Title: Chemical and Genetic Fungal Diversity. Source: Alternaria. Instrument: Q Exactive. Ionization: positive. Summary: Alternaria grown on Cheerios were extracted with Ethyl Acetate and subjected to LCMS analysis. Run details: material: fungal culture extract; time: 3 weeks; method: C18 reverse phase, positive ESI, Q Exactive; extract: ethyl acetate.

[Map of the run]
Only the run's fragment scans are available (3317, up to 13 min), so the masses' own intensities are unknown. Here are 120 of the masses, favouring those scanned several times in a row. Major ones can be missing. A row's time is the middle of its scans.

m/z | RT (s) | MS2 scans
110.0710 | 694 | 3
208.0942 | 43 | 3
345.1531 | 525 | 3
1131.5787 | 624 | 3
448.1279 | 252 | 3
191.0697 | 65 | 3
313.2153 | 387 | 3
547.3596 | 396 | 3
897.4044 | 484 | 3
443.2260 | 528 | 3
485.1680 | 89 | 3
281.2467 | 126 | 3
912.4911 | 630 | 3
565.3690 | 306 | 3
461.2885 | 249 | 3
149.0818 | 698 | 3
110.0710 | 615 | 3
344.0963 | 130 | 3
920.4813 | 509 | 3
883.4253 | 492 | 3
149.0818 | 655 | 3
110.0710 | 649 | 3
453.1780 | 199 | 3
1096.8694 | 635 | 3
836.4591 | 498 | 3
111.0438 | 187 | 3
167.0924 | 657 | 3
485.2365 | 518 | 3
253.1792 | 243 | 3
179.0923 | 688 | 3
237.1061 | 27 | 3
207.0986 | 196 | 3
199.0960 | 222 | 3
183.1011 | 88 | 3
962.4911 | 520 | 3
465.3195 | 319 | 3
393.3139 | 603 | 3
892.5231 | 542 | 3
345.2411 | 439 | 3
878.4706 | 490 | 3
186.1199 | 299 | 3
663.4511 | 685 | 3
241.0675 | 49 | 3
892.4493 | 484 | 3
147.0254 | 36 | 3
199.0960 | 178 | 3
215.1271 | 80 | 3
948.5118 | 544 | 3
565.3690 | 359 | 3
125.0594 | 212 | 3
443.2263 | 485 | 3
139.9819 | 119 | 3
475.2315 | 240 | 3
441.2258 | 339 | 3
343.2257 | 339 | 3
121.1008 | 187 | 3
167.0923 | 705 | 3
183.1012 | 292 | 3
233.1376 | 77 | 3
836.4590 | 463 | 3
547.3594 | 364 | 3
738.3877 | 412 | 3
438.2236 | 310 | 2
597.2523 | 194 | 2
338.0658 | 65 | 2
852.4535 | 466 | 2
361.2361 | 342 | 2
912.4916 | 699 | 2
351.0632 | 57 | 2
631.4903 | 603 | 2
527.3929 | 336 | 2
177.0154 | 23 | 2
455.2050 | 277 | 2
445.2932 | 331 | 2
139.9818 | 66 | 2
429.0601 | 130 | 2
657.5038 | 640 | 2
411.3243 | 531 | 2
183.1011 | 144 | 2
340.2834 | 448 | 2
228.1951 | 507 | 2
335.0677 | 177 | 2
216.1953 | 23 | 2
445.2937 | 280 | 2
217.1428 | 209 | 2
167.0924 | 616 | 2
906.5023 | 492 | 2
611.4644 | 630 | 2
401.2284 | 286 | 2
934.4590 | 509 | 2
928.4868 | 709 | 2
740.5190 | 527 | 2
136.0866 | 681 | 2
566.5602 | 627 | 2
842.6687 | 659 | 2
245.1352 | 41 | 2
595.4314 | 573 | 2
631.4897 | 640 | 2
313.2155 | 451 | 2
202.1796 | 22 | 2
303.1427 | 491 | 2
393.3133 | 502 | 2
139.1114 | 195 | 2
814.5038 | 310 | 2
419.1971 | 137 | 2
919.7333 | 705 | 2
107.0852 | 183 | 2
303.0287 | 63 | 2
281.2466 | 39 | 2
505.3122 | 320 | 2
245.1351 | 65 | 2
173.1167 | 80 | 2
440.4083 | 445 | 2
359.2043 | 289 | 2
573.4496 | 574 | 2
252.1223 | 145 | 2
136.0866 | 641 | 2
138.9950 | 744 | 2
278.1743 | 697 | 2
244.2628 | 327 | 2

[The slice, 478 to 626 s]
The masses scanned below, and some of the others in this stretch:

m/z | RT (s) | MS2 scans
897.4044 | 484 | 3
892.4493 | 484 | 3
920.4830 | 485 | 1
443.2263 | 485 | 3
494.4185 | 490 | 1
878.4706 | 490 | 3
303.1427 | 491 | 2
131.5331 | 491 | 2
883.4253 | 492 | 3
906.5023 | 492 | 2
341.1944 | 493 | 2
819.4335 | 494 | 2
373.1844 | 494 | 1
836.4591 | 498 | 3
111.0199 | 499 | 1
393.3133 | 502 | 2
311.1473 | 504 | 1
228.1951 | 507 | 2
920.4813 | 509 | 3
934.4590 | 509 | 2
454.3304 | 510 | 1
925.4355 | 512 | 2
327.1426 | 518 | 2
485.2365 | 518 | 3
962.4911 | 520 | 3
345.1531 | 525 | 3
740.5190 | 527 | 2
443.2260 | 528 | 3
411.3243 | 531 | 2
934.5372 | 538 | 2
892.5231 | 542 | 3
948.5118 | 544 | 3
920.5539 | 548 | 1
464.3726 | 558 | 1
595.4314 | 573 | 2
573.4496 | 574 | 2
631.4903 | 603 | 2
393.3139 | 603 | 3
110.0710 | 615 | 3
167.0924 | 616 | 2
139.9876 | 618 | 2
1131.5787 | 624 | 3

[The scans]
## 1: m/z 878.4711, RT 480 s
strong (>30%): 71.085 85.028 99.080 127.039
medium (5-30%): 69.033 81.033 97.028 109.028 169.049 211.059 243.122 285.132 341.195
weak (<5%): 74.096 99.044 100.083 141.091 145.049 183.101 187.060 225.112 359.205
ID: C42H72NO18+; most likely C42H68O18 as [M+NH4]+. No structure assigned. Likely class: Saccharolipids.
Peak assignments:
69.033: C4H5O+
71.085: C5H11+
81.033: C5H5O+
85.028: C4H5O2+
97.028: C5H5O2+
99.080: C6H11O+
109.028: C6H5O2+
127.039: C6H7O3+
169.049: C8H9O4+
187.060: C8H11O5+
211.059: C10H11O5+
243.122: C12H19O5+
285.132: C14H21O6+
341.195: C18H29O6+

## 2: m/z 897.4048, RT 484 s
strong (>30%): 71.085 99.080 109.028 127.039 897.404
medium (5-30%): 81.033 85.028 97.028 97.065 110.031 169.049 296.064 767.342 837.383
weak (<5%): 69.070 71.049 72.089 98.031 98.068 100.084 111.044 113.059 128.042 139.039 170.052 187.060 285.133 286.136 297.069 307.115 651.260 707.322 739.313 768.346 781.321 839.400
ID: Tentative composition C42H66NaO19+.
Peak assignments:
69.070: C5H9+
71.049: C4H7O+
71.085: C5H11+
81.033: C5H5O+
85.028: C4H5O2+
97.028: C5H5O2+
97.065: C6H9O+
99.080: C6H11O+
109.028: C6H5O2+
113.059: C6H9O2+
127.039: C6H7O3+
139.039: C7H7O3+
169.049: C8H9O4+
187.060: C8H11O5+
285.133: C14H21O6+
296.064: C15H13NaO5+•
651.260: C30H44NaO14+
707.322: C34H52NaO14+
767.342: C36H56NaO16+
781.321: C36H54NaO17+
839.400: C40H64NaO17+
897.404: C42H66NaO19+ (precursor)

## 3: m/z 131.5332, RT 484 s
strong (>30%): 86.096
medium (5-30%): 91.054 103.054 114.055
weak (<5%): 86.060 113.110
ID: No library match. No formula scored well.

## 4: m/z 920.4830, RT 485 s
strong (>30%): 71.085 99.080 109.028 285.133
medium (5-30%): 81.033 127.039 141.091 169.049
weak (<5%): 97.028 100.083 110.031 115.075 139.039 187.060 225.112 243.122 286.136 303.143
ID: C44H74NO19+; most likely C44H70O19 as [M+NH4]+. No structure assigned.
Peak assignments:
71.085: C5H11+
81.033: C5H5O+
97.028: C5H5O2+
99.080: C6H11O+
109.028: C6H5O2+
115.075: C6H11O2+
127.039: C6H7O3+
141.091: C8H13O2+
169.049: C8H9O4+
285.133: C14H21O6+

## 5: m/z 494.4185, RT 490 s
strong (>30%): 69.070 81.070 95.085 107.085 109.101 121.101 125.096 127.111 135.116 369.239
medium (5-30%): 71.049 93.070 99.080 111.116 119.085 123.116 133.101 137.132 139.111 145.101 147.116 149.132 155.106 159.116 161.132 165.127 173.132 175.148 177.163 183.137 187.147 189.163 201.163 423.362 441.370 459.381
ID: C30H56NO4+; most likely C30H52O4 as [M+NH4]+. No structure assigned. Likely class: Prenol lipids.
Peak assignments:
69.070: C5H9+
71.049: C4H7O+
81.070: C6H9+
93.070: C7H9+
95.085: C7H11+
99.080: C6H11O+
107.085: C8H11+
109.101: C8H13+
111.116: C8H15+
119.085: C9H11+
123.116: C9H15+
125.096: C8H13O+
127.111: C8H15O+
133.101: C10H13+
135.116: C10H15+
137.132: C10H17+
139.111: C9H15O+
145.101: C11H13+
147.116: C11H15+
149.132: C11H17+
155.106: C9H15O2+
159.116: C12H15+
161.132: C12H17+
165.127: C11H17O+
173.132: C13H17+
175.148: C13H19+
177.163: C13H21+
183.137: C11H19O2+
187.147: C14H19+
189.163: C14H21+
201.163: C15H21+
423.362: C30H47O+
459.381: C30H51O3+

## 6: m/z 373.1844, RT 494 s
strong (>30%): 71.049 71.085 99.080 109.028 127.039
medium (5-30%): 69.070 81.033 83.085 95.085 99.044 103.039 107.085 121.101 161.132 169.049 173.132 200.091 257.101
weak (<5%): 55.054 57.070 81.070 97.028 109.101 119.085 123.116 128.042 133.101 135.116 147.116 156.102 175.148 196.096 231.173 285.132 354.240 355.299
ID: Tentative composition C18H29O8+.
Peak assignments:
69.070: C5H9+
71.049: C4H7O+
71.085: C5H11+
81.033: C5H5O+
81.070: C6H9+
83.085: C6H11+
95.085: C7H11+
97.028: C5H5O2+
99.044: C5H7O2+
99.080: C6H11O+
103.039: C4H7O3+
107.085: C8H11+
109.028: C6H5O2+
109.101: C8H13+
119.085: C9H11+
127.039: C6H7O3+
135.116: C10H15+
161.132: C12H17+
169.049: C8H9O4+
173.132: C13H17+
257.101: C12H17O6+

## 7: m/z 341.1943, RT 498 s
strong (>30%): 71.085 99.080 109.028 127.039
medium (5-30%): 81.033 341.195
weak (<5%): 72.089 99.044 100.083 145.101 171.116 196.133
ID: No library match. Ranked ion formulas (unconfirmed): C18H29O6+, score 0.69. Assuming C18H29O6+: assigned ions: 127.039 C6H7O3+, 109.028 C6H5O2+, 99.080 C6H11O+, 99.044 C5H7O2+, 81.033 C5H5O+, 71.085 C5H11+.

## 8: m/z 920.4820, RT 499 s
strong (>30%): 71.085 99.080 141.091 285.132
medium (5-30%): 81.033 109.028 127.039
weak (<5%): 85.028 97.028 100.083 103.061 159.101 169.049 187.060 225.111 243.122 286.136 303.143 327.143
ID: C44H74NO19+; most likely C44H70O19 as [M+NH4]+. No structure assigned. This scan alone may not settle the call.
Peak assignments:
71.085: C5H11+
81.033: C5H5O+
97.028: C5H5O2+
99.080: C6H11O+
109.028: C6H5O2+
127.039: C6H7O3+
141.091: C8H13O2+
285.132: C14H21O6+

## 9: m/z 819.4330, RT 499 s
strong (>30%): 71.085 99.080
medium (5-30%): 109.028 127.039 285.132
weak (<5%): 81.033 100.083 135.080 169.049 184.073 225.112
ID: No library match. No formula scored well. Small ions: 127.039 C6H7O3+, 109.028 C6H5O2+, 99.080 C6H11O+, 71.085 C5H11+.

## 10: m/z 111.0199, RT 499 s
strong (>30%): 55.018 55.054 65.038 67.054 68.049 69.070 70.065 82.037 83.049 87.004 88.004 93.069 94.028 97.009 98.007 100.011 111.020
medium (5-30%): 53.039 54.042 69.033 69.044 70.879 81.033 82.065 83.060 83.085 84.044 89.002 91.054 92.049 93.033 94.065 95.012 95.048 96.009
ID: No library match. No formula scored well. Small ions: 55.018 C3H3O+.

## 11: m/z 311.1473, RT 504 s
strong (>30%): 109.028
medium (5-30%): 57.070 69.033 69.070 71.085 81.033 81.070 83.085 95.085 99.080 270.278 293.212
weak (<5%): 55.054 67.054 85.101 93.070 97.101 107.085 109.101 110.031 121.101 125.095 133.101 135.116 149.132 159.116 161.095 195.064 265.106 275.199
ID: Tentative composition C16H23O6+. The call may need more than this one scan.
Peak assignments:
57.070: C4H9+
67.054: C5H7+
69.033: C4H5O+
69.070: C5H9+
71.085: C5H11+
81.033: C5H5O+
81.070: C6H9+
83.085: C6H11+
95.085: C7H11+
99.080: C6H11O+
109.028: C6H5O2+
109.101: C8H13+

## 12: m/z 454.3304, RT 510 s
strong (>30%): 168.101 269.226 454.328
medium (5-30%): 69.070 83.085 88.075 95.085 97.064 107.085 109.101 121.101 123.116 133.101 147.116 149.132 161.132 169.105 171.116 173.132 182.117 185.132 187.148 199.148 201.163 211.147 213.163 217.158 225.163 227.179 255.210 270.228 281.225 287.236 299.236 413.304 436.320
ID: The ion is C29H44NO3+.
Peak assignments:
69.070: C5H9+
83.085: C6H11+
88.075: C4H10NO+
95.085: C7H11+
97.064: C6H9O+
107.085: C8H11+
109.101: C8H13+
123.116: C9H15+
133.101: C10H13+
147.116: C11H15+
149.132: C11H17+
161.132: C12H17+
168.101: C9H14NO2+
171.116: C13H15+
173.132: C13H17+
182.117: C10H16NO2+
185.132: C14H17+
187.148: C14H19+
199.148: C15H19+
201.163: C15H21+
211.147: C16H19+
213.163: C16H21+
217.158: C15H21O+
225.163: C17H21+
227.179: C17H23+
255.210: C19H27+
269.226: C20H29+
281.225: C21H29+
287.236: C20H31O+
299.236: C21H31O+
413.304: C27H41O3+
436.320: C29H42NO2+
454.328: C29H44NO3+ (precursor)

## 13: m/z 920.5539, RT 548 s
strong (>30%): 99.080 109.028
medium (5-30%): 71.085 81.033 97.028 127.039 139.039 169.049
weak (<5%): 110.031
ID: C46H82NO17+; most likely C46H78O17 as [M+NH4]+. No structure assigned.
Peak assignments:
71.085: C5H11+
81.033: C5H5O+
97.028: C5H5O2+
99.080: C6H11O+
109.028: C6H5O2+
127.039: C6H7O3+
139.039: C7H7O3+
169.049: C8H9O4+

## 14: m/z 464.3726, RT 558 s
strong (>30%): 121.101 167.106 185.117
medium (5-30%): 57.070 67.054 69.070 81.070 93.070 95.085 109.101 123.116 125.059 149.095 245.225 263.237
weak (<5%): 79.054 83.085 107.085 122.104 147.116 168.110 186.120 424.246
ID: The ion is C28H50NO4+.
Peak assignments:
57.070: C4H9+
67.054: C5H7+
69.070: C5H9+
79.054: C6H7+
81.070: C6H9+
83.085: C6H11+
93.070: C7H9+
95.085: C7H11+
109.101: C8H13+
123.116: C9H15+
125.059: C7H9O2+
149.095: C10H13O+
167.106: C10H15O2+
185.117: C10H17O3+
245.225: C18H29+
263.237: C18H31O+

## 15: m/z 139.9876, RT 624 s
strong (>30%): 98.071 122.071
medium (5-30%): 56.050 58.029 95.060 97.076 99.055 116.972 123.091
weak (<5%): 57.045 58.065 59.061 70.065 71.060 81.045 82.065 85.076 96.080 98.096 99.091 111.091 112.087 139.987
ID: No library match. No formula scored well.

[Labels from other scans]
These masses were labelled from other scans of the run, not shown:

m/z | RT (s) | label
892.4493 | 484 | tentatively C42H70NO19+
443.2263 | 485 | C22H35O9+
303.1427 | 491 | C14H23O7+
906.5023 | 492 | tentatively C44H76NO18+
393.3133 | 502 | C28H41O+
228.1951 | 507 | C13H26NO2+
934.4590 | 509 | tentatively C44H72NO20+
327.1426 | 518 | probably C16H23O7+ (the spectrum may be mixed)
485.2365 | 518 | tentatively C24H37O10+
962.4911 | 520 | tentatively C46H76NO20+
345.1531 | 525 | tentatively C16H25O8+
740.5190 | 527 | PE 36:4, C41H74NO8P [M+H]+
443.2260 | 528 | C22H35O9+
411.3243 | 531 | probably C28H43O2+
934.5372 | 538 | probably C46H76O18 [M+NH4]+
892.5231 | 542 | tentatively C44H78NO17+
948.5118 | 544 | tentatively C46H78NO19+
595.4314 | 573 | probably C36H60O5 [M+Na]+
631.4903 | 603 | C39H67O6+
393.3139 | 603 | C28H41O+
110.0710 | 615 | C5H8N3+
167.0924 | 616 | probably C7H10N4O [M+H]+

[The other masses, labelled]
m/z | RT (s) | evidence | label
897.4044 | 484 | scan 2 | tentatively C42H66NaO19+
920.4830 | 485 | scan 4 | probably C44H70O19 [M+NH4]+
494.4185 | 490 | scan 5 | probably C30H52O4 [M+NH4]+
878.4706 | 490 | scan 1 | probably C42H68O18 [M+NH4]+
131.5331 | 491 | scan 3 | unassigned
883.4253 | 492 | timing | probably [M+Na]+ of the molecule that gives 878.4706 (C42H68O18)
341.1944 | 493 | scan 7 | unassigned
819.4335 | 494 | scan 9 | unassigned
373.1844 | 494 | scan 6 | tentatively C18H29O8+
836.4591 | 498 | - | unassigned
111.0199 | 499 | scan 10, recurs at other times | unassigned (perhaps background, or a peak's tail)
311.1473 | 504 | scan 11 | tentatively C16H23O6+
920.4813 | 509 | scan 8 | probably C44H70O19 [M+NH4]+
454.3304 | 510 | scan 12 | C29H44NO3+
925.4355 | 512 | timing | probably [M+Na]+ of the molecule that gives 920.4813 (C44H70O19)
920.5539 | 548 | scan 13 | probably C46H78O17 [M+NH4]+
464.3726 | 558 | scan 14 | C28H50NO4+
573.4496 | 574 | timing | probably [M+H]+ of the molecule that gives 595.4314 (C36H60O5)
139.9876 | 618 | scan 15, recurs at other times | unassigned (perhaps background, or a peak's tail)
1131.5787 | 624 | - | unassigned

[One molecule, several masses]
- At 490 s, 2 masses probably come from one molecule, C42H68O18: 878.4706 [M+NH4]+ and 883.4253 [M+Na]+.
- At 509 s, 2 masses probably come from one molecule, C44H70O19: 920.4813 [M+NH4]+ and 925.4355 [M+Na]+.
- At 573 s, 2 masses probably come from one molecule, C36H60O5: 595.4314 [M+Na]+ and 573.4496 [M+H]+.